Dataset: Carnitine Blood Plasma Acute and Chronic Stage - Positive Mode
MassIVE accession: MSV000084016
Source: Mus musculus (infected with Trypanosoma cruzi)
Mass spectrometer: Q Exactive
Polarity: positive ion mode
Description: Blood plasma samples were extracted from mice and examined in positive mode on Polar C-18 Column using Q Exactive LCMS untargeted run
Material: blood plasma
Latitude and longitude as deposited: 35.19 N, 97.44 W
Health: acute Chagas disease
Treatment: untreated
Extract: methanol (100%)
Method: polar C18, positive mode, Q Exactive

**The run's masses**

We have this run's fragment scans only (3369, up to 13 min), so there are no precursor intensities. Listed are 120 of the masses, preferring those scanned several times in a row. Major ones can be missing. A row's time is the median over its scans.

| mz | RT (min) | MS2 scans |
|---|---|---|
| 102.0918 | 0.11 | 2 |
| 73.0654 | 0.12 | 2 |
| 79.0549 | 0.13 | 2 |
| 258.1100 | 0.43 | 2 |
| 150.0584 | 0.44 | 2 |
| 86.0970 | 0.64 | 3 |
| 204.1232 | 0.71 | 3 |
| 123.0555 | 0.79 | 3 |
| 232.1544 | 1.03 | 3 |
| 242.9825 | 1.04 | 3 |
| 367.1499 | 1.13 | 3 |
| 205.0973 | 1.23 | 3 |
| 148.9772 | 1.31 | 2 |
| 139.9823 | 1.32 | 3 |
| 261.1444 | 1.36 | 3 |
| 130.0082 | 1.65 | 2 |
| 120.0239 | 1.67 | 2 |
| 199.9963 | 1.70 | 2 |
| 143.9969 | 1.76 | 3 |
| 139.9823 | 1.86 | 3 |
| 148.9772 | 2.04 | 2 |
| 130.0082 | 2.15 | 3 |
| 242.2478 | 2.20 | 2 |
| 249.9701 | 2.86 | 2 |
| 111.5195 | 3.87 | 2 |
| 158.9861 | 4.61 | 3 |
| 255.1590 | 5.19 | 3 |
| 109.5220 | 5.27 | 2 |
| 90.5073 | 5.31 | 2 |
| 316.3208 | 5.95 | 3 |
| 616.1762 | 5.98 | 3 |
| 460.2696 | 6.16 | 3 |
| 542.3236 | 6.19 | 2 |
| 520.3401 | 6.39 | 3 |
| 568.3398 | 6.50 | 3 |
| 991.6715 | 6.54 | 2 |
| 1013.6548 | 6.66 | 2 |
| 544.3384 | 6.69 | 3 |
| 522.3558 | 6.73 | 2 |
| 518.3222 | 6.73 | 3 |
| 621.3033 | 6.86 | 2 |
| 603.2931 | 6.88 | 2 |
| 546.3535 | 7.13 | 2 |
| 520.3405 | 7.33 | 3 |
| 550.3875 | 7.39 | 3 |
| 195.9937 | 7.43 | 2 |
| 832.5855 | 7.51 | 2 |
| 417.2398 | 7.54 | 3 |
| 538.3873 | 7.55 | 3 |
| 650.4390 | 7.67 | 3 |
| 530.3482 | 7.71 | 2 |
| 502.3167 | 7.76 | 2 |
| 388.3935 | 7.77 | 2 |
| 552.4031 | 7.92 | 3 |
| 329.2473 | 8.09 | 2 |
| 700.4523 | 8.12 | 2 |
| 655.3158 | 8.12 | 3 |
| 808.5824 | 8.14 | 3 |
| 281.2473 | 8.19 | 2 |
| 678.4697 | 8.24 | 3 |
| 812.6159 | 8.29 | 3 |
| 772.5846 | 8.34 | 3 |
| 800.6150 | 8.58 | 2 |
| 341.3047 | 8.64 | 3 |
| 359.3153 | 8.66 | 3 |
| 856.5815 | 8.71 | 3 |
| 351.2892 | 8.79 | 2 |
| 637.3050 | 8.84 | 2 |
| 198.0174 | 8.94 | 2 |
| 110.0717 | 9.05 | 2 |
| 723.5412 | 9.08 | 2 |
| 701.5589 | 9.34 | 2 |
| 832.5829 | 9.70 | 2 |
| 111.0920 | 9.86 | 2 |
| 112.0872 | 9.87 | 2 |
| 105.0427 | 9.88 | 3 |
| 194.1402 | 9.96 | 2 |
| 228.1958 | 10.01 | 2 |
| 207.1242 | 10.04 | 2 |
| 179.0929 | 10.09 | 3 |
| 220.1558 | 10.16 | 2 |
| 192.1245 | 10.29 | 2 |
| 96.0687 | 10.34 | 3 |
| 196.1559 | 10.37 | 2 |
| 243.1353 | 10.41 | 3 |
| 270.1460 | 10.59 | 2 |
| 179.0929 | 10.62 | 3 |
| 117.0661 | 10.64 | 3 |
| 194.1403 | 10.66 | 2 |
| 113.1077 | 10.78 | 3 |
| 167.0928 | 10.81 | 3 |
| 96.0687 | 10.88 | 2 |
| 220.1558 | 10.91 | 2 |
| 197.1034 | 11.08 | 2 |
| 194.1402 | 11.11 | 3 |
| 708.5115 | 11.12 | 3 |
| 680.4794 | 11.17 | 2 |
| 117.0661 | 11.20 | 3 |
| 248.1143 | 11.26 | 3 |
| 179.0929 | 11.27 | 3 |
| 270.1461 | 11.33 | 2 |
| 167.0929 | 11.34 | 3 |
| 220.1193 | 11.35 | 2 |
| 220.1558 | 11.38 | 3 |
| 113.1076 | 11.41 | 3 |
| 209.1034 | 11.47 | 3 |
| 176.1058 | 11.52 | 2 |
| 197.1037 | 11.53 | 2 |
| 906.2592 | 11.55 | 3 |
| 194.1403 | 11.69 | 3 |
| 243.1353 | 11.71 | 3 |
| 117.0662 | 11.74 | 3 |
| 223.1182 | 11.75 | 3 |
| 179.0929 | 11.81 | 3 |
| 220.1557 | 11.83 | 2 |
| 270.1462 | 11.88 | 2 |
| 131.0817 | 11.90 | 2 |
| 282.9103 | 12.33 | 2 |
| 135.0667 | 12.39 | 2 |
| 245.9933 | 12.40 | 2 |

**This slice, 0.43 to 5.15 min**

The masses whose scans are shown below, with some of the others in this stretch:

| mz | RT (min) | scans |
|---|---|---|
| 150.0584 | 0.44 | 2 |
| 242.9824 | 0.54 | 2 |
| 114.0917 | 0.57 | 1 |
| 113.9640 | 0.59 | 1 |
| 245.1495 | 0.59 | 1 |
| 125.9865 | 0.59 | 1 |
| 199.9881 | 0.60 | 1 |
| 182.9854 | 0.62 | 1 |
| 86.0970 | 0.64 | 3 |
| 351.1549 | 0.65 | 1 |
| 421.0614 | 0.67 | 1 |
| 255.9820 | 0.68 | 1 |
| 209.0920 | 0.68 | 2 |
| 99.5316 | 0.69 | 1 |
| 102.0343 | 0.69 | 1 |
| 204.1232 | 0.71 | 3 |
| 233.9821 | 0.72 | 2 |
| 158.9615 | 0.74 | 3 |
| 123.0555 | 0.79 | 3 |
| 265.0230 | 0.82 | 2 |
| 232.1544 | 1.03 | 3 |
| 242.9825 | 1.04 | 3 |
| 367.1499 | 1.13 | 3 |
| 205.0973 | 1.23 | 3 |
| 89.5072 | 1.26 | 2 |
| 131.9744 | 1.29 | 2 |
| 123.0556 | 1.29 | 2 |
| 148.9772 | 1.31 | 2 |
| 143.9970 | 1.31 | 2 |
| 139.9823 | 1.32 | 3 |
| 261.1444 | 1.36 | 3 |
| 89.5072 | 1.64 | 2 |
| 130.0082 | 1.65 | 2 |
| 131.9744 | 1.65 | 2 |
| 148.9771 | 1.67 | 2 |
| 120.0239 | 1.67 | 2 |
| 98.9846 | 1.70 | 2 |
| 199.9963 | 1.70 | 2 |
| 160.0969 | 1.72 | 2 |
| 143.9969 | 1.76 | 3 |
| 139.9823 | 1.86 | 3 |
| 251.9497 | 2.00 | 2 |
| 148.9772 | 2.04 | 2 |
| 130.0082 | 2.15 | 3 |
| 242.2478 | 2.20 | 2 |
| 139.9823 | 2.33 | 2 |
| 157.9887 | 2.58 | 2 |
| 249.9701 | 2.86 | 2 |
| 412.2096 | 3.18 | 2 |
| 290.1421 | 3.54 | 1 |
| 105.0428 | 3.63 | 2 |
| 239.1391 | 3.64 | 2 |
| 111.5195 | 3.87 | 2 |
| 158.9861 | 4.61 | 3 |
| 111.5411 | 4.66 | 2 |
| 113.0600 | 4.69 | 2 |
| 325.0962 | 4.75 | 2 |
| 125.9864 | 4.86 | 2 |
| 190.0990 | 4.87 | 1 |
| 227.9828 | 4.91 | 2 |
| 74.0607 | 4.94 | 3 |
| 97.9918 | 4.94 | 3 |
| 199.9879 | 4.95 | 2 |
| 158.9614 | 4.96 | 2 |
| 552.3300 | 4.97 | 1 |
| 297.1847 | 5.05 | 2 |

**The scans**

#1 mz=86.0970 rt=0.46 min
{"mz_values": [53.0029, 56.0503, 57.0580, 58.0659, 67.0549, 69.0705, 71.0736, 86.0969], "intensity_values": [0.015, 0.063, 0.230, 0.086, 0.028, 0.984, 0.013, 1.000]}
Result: Likely formula C5H11N ([M+H]+, ion C5H12N+). (p = 0.82).
Peak formulas, by exact mass: 56.0503 C3H6N+ (C2H6 lost); 58.0659 C3H8N+ (C2H4 lost); 69.0705 C5H9+ (NH3 lost); 86.0969 C5H12N+ precursor

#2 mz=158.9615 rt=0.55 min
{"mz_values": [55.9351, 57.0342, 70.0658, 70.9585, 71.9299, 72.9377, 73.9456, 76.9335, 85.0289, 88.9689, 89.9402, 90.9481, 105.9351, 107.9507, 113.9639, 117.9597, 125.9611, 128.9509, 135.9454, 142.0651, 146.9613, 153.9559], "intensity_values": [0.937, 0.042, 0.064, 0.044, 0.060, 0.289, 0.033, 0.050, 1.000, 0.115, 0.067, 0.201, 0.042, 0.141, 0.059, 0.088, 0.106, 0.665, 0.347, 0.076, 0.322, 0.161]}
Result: Reads as salt cluster ion. (p = 0.80)

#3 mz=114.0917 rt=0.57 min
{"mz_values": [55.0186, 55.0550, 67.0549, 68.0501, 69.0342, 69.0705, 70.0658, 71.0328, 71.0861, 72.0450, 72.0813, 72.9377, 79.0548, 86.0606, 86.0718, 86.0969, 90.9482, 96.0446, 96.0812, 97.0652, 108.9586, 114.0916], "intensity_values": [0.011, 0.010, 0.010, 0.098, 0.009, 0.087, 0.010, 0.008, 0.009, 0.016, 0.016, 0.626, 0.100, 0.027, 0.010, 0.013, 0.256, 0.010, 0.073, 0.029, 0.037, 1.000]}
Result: Likely formula C6H11NO ([M+H]+, ion C6H12NO+).

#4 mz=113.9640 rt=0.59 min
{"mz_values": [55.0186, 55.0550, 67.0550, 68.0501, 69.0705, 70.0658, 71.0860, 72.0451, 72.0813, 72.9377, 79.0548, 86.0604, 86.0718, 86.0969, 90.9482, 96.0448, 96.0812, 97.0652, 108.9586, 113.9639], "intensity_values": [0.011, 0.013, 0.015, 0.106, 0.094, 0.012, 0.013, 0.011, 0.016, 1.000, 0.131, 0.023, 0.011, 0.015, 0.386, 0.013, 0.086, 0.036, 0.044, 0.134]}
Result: Probably not a sample metabolite as such: iron adduct ion, FeC2H4NO+. (p = 0.97)

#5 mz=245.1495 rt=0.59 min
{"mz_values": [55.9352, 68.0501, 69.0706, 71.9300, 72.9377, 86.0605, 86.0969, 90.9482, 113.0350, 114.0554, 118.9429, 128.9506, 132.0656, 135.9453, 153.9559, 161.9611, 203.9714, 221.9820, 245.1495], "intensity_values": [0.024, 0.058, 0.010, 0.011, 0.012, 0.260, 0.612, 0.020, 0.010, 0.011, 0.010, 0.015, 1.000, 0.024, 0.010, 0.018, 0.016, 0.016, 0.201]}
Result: Tentatively CC(C)CC(N)C(=O)N1CC(O)CC1C(=O)O or a related isomer (C11H20N2O4, [M+H]+). (p = 0.70). Class: Carboxylic acids and derivatives.
Peak formulas, by exact mass: 68.0501 C4H6N+; 86.0605 C4H8NO+; 86.0969 C5H12N+; 132.0656 C5H10NO3+; 245.1495 C11H21N2O4+ precursor

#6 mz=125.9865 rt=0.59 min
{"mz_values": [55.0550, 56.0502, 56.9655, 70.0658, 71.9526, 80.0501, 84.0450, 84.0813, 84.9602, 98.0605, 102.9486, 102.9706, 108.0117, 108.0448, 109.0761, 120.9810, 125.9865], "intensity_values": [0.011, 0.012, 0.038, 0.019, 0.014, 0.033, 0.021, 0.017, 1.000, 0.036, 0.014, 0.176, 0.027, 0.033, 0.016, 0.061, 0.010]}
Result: Probably not a sample metabolite as such: calcium adduct ion, CaC3H4NO2+. (p = 0.65)

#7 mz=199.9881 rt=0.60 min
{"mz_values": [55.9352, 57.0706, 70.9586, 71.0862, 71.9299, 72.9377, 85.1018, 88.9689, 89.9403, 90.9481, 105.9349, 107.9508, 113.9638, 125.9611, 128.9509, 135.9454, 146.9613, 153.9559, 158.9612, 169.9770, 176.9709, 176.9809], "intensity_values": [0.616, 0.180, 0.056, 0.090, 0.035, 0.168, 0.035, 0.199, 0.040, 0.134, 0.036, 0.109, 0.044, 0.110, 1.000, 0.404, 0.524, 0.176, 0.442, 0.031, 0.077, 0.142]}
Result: Reads as inorganic or metal-containing ion. (p = 0.80)

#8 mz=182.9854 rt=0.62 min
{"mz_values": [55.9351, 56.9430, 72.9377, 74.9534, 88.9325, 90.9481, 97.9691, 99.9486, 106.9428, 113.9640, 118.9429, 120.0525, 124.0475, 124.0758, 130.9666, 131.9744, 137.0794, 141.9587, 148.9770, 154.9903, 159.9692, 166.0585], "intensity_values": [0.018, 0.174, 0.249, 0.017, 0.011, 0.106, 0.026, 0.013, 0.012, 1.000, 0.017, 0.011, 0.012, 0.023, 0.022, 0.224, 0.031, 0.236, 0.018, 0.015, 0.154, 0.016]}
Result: Reads as inorganic or metal-containing ion. (p = 0.80)

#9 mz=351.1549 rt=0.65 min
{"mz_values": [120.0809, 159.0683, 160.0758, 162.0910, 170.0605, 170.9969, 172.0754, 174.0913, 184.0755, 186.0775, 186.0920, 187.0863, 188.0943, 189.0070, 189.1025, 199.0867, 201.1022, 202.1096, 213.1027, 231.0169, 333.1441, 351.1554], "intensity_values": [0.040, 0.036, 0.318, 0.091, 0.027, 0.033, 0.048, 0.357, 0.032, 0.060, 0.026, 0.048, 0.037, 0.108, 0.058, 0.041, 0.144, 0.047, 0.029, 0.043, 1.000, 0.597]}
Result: Best ion formula, uncertain: C17H23N2O6+. (p = 0.56).
Peak formulas, by exact mass: 120.0809 C8H10N+; 160.0758 C10H10NO+; 162.0910 C10H12NO+; 172.0754 C11H10NO+; 174.0913 C11H12NO+; 186.0775 C8H12NO4+; 187.0863 C11H11N2O+; 189.1025 C11H13N2O+; 199.0867 C12H11N2O+; 201.1022 C12H13N2O+; 333.1441 C17H21N2O5+ (H2O lost); 351.1554 C17H23N2O6+ precursor

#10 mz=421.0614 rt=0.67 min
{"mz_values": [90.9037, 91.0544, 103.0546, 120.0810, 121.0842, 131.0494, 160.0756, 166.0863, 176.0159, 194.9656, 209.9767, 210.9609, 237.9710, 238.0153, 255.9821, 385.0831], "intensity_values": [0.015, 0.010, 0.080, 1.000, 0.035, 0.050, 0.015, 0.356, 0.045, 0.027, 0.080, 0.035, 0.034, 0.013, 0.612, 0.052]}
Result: Fragments with one fitting formula: 120.0810 C8H10N+, 103.0546 C8H7+. Often a marker: 120.0810 (phenylalanine immonium); isomers are possible.

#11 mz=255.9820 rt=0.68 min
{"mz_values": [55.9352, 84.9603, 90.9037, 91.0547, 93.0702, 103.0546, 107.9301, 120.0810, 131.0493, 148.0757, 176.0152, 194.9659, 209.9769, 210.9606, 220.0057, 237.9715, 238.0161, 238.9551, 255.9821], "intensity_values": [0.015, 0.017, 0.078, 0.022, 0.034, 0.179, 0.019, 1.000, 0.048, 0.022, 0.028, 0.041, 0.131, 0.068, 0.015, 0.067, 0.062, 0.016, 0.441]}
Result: Losses from the precursor: CH2O2 to 209.9769.

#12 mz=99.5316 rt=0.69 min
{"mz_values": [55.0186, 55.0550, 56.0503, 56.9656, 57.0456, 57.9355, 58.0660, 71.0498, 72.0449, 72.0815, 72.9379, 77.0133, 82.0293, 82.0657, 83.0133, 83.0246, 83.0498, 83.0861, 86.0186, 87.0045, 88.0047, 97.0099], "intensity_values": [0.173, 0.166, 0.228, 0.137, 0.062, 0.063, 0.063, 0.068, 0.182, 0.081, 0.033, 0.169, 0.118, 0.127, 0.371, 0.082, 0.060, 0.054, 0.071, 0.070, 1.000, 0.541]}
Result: No confident match or formula.

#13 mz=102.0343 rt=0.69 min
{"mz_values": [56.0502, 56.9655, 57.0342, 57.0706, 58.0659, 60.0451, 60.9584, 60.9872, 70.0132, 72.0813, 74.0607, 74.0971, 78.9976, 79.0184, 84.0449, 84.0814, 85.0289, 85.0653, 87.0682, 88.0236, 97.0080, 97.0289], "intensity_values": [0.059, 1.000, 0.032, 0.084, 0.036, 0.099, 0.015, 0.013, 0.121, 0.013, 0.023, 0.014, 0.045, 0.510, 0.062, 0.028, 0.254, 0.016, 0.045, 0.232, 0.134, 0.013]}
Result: Unknown.

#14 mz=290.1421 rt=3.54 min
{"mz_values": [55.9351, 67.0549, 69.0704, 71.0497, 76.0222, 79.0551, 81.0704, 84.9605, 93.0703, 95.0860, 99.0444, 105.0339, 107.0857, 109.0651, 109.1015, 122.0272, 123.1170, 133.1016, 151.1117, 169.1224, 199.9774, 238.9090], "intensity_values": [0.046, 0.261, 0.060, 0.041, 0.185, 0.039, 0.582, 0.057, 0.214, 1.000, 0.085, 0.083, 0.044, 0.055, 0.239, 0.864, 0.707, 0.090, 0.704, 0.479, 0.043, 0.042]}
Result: Best ion formula, uncertain: C13H24NO4S+. (p = 0.84).
Peak formulas, by exact mass: 67.0549 C5H7+; 69.0704 C5H9+; 71.0497 C4H7O+; 76.0222 C2H6NS+; 81.0704 C6H9+; 93.0703 C7H9+; 95.0860 C7H11+; 99.0444 C5H7O2+; 105.0339 C7H5O+; 107.0857 C8H11+; 109.0651 C7H9O+; 109.1015 C8H13+; 122.0272 C3H8NO2S+; 123.1170 C9H15+; 133.1016 C10H13+; 151.1117 C10H15O+; 169.1224 C10H17O2+

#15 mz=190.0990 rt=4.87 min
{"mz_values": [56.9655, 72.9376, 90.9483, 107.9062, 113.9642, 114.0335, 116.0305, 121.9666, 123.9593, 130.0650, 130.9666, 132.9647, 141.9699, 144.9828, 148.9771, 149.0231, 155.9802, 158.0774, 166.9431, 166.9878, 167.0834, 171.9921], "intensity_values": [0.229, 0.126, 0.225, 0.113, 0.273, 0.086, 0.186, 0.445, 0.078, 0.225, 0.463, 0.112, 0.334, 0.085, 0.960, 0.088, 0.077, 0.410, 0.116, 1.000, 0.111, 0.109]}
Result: Fragments with one fitting formula: 130.0650 C9H8N+. Often a marker: 130.0650 (indole methylene); isomers are possible.

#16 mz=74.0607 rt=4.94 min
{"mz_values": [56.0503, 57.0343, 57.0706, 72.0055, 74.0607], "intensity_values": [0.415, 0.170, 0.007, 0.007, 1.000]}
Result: Best ion formula, uncertain: C3H8NO+. (p = 0.89).
Chance of each structure for C3H7NO [M+H]+: 2-aminoprop-2-en-1-ol, C=C(N)CO (0.15); N-Methylacetamide, CNC(C)=O (0.11); Propanamide, CCC(N)=O (0.09); 3-aminoprop-2-en-1-ol, NC=CCO (0.08); Aminoacetone, CC(=O)CN (0.07); none of these (0.50)
Peak formulas, by exact mass: 56.0503 C3H6N+ (H2O lost); 57.0343 C3H5O+ (NH3 lost); 74.0607 C3H8NO+ precursor

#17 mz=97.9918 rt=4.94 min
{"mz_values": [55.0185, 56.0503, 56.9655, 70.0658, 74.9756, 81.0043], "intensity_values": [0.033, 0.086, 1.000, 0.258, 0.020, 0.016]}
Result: Reads as inorganic or metal-containing ion. (p = 0.80)

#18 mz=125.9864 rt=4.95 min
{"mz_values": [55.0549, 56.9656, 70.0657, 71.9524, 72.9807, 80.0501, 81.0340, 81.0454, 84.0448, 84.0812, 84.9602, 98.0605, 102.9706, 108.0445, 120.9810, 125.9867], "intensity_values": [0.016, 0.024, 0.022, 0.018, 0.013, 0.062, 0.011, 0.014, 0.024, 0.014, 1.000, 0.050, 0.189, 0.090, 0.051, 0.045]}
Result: Probably not a sample metabolite as such: calcium adduct ion, CaC3H4NO2+. (p = 0.65)

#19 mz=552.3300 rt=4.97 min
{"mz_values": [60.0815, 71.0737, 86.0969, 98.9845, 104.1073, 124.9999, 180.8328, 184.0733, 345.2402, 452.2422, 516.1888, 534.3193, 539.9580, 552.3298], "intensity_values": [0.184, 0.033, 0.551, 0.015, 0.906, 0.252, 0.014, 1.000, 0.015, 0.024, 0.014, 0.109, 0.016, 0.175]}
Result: A weak lead: LPC 18:2;O2, C26H50NO9P, [M+H]+. (p = 0.91).
Peak formulas, by exact mass: 60.0815 C3H10N+; 86.0969 C5H12N+; 104.1073 C5H14NO+; 124.9999 C2H6O4P+; 184.0733 C5H15NO4P+; 534.3193 C26H49NO8P+ (H2O lost); 552.3298 C26H51NO9P+ precursor

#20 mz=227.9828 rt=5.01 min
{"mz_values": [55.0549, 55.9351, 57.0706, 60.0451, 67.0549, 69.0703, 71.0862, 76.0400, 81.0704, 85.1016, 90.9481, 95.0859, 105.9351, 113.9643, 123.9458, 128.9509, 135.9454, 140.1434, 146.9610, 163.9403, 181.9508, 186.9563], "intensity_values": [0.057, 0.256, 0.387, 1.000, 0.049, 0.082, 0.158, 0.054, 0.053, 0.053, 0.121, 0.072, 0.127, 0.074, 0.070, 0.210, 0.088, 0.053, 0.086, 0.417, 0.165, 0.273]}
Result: Reads as inorganic or metal-containing ion. (p = 0.80)

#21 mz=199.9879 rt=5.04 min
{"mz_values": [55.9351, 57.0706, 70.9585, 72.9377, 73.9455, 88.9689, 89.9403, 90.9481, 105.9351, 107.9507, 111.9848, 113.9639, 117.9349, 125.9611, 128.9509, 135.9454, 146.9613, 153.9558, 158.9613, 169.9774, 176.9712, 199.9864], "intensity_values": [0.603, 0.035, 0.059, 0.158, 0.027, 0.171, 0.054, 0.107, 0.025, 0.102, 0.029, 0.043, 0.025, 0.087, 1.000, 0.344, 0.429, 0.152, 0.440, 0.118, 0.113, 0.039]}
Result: Reads as inorganic or metal-containing ion. (p = 0.80)

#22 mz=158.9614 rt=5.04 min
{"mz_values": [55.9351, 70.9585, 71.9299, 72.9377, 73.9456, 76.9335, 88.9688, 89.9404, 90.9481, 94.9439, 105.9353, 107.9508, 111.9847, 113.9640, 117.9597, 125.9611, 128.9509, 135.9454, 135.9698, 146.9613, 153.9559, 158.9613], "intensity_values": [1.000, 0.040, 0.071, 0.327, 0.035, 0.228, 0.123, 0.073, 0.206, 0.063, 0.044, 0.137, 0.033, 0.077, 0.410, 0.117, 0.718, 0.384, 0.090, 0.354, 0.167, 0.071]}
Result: Reads as salt cluster ion. (p = 0.80)

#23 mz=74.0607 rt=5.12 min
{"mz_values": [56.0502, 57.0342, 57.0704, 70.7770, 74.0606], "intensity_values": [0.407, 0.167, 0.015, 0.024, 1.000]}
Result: Best ion formula, uncertain: C3H8NO+. (p = 0.89).
Chance of each structure for C3H7NO [M+H]+: 2-aminoprop-2-en-1-ol, C=C(N)CO (0.15); N-Methylacetamide, CNC(C)=O (0.11); Propanamide, CCC(N)=O (0.09); 3-aminoprop-2-en-1-ol, NC=CCO (0.08); Aminoacetone, CC(=O)CN (0.07); none of these (0.50)
Peak formulas, by exact mass: 56.0502 C3H6N+ (H2O lost); 57.0342 C3H5O+ (NH3 lost); 74.0606 C3H8NO+ precursor

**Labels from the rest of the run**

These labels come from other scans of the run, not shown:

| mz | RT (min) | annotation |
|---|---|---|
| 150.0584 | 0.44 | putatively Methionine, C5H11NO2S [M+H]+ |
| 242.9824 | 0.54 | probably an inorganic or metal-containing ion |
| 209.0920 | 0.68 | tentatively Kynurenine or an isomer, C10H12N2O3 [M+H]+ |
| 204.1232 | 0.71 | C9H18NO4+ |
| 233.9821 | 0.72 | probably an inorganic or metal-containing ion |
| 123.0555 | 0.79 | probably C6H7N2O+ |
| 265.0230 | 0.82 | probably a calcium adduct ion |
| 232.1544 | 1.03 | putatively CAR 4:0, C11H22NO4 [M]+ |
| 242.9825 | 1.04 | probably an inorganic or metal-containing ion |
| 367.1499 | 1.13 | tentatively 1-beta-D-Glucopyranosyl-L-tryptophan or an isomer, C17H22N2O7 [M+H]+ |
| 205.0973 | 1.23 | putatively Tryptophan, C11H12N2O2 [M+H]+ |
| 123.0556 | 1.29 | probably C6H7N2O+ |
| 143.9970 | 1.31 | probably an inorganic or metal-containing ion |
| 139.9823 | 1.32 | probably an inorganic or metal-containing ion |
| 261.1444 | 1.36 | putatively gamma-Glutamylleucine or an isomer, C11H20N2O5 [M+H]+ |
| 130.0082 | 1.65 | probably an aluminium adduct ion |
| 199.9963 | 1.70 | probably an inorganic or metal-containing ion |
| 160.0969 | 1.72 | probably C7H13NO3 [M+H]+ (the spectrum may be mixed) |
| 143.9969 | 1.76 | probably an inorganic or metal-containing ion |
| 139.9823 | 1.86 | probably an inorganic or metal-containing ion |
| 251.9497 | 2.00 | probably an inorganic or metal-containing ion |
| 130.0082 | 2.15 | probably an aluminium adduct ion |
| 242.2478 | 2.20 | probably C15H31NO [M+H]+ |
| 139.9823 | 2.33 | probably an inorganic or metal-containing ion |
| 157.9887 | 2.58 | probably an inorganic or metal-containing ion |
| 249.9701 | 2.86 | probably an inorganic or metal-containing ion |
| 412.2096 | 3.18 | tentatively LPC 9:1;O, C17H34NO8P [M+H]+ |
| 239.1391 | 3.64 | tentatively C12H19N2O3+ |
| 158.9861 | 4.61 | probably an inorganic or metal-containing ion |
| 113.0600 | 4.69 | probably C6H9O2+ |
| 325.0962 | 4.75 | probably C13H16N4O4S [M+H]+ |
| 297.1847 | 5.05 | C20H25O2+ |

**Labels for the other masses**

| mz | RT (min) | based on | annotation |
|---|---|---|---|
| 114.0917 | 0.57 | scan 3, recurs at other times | probably C6H11NO [M+H]+ (perhaps background, or a peak's tail) |
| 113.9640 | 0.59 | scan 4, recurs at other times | probably an iron adduct ion (perhaps background, or a peak's tail) |
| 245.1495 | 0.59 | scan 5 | tentatively CC(C)CC(N)C(=O)N1CC(O)CC1C(=O)O or an isomer, C11H20N2O4 [M+H]+ |
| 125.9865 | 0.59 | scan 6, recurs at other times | probably a calcium adduct ion (perhaps background, or a peak's tail) |
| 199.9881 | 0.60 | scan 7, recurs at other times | probably an inorganic or metal-containing ion (perhaps background, or a peak's tail) |
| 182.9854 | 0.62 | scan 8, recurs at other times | probably an inorganic or metal-containing ion (perhaps background, or a peak's tail) |
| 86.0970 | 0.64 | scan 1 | probably C5H11N [M+H]+ |
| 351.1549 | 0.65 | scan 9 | tentatively C17H23N2O6+ |
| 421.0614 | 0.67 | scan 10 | unknown |
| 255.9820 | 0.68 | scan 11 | unknown |
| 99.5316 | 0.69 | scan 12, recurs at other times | unknown (perhaps background, or a peak's tail) |
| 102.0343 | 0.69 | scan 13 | unknown |
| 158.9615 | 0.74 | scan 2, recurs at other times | probably a salt cluster ion (perhaps background, or a peak's tail) |
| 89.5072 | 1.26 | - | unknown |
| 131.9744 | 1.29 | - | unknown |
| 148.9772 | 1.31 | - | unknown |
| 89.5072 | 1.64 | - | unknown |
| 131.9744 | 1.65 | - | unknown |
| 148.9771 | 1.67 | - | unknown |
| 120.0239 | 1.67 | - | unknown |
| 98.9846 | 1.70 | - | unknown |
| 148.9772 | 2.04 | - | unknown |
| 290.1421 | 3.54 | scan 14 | tentatively C13H24NO4S+ |
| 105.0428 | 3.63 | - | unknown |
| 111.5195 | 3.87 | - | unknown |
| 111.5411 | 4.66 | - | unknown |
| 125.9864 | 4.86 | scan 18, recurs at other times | probably a calcium adduct ion (perhaps background, or a peak's tail) |
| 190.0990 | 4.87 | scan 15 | unknown |
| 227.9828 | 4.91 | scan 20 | probably an inorganic or metal-containing ion |
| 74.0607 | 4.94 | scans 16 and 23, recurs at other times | tentatively C3H8NO+ (perhaps background, or a peak's tail) |
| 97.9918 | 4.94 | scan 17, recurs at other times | probably an inorganic or metal-containing ion (perhaps background, or a peak's tail) |
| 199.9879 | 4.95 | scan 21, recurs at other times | probably an inorganic or metal-containing ion (perhaps background, or a peak's tail) |
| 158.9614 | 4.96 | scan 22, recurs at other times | probably a salt cluster ion (perhaps background, or a peak's tail) |
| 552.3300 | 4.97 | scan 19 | tentatively LPC 18:2;O2, C26H50NO9P [M+H]+ |